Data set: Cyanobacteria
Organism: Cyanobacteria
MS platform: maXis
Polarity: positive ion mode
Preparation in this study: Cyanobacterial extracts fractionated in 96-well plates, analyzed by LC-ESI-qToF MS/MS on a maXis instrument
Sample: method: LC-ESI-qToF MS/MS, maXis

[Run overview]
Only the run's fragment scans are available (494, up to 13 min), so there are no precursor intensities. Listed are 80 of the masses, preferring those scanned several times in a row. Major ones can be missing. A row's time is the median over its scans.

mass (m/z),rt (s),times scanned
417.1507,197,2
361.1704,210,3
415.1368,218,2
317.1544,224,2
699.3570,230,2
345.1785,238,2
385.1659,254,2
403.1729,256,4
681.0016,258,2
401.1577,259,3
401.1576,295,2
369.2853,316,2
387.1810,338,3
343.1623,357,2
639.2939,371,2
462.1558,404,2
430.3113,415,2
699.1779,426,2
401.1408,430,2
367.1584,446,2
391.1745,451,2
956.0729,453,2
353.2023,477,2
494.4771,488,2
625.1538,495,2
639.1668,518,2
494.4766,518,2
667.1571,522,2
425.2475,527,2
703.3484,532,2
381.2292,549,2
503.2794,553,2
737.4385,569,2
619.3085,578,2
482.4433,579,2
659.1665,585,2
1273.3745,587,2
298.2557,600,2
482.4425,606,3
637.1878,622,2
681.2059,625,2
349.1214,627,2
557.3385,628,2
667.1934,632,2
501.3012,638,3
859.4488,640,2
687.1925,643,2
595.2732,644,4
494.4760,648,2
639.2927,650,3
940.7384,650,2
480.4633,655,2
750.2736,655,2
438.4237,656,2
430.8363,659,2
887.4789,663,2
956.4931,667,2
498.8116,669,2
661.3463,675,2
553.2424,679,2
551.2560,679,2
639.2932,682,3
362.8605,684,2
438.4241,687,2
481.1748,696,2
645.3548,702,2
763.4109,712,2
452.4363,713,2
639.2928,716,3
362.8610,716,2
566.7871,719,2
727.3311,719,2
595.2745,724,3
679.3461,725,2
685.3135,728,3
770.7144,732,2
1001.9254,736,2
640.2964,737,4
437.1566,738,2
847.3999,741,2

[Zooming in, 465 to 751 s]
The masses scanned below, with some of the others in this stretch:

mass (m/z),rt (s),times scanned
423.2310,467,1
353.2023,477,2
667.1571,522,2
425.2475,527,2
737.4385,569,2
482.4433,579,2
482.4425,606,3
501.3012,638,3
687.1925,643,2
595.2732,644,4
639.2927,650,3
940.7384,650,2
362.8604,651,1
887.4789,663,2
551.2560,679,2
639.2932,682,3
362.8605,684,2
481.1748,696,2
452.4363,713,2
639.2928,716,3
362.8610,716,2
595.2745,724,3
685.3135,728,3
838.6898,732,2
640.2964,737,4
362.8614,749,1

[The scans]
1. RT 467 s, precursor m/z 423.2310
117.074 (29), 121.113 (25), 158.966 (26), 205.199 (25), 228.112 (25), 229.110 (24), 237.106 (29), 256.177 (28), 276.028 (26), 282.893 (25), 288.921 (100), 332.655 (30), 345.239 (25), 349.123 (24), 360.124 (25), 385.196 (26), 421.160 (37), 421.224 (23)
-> Ion formula probably C25H36KO3+. Another ion of the same compound would help confirm this.

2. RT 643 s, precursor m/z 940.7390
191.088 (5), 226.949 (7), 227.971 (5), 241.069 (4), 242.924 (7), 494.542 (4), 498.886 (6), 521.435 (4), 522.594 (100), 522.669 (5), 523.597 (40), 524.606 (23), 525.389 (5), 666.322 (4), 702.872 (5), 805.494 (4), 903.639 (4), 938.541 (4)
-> Ion formula probably C61H98NO6+. Estimated probability 0.58.
Annotated peaks: m/z 525.389 C34H53O4+; m/z 522.594 C36H76N+; m/z 521.435 C36H57O2+; m/z 241.069 C11H13O6+

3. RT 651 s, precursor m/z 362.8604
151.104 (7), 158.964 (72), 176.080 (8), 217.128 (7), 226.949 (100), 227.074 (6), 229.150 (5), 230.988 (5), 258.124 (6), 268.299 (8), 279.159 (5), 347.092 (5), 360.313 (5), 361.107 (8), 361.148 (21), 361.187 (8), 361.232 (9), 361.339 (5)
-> Likely inorganic or metal-containing ion. Estimated probability 0.80.

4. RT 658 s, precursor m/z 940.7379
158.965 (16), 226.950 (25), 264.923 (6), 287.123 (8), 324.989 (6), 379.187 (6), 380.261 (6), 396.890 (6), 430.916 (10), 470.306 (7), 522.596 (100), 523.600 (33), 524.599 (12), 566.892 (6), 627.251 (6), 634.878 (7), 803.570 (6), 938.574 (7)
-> Ion formula probably C61H98NO6+. Estimated probability 0.62.
Annotated peaks: m/z 522.596 C36H76N+; m/z 470.306 C32H40NO2+; m/z 380.261 C25H34NO2+; m/z 379.187 C24H27O4+

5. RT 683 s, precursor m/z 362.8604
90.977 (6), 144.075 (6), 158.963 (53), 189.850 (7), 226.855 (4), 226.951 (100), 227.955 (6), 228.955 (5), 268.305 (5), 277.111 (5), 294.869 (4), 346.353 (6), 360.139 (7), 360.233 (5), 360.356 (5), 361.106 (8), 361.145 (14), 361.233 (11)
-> Likely inorganic or metal-containing ion. Estimated probability 0.80.

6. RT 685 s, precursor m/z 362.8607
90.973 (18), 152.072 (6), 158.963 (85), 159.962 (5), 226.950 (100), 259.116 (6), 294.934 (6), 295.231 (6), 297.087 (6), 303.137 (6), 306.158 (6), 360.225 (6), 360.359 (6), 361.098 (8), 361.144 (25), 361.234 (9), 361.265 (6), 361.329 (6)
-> Likely inorganic or metal-containing ion. Estimated probability 0.80.

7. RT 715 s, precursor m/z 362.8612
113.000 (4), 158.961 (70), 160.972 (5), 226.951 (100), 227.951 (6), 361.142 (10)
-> Likely inorganic or metal-containing ion. Estimated probability 0.80.

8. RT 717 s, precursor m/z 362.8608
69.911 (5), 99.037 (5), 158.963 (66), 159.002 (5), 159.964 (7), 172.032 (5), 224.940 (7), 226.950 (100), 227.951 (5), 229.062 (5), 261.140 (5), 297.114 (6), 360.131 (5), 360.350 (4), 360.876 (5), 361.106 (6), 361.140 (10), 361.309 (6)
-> Likely inorganic or metal-containing ion. Estimated probability 0.80.

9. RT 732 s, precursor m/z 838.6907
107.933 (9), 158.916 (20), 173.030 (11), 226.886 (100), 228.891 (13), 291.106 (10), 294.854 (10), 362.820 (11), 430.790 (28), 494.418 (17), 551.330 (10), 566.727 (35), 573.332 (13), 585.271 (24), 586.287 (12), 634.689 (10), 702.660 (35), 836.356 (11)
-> Ion formula probably C53H92NO6+. Some main peaks are unassigned, so the spectrum may be mixed.

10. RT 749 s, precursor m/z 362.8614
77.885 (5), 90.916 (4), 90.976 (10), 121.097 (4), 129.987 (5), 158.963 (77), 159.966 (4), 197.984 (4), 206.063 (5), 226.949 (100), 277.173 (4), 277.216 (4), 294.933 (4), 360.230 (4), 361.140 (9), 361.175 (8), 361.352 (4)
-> Likely inorganic or metal-containing ion. Estimated probability 0.80.

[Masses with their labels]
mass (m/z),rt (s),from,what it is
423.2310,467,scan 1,tentatively C25H36KO3+
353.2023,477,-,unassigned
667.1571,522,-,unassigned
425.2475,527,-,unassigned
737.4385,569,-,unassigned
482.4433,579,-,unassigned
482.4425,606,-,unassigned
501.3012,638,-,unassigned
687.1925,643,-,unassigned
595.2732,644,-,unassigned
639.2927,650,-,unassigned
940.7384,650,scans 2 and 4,tentatively C61H98NO6+
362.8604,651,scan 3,probably an inorganic or metal-containing ion
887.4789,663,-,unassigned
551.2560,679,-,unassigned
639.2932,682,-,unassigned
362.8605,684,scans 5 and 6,probably an inorganic or metal-containing ion
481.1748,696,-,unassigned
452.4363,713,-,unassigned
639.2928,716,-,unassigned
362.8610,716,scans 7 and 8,probably an inorganic or metal-containing ion
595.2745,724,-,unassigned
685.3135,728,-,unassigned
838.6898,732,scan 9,tentatively C53H92NO6+ (the spectrum may be mixed)
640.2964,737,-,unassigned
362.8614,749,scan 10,probably an inorganic or metal-containing ion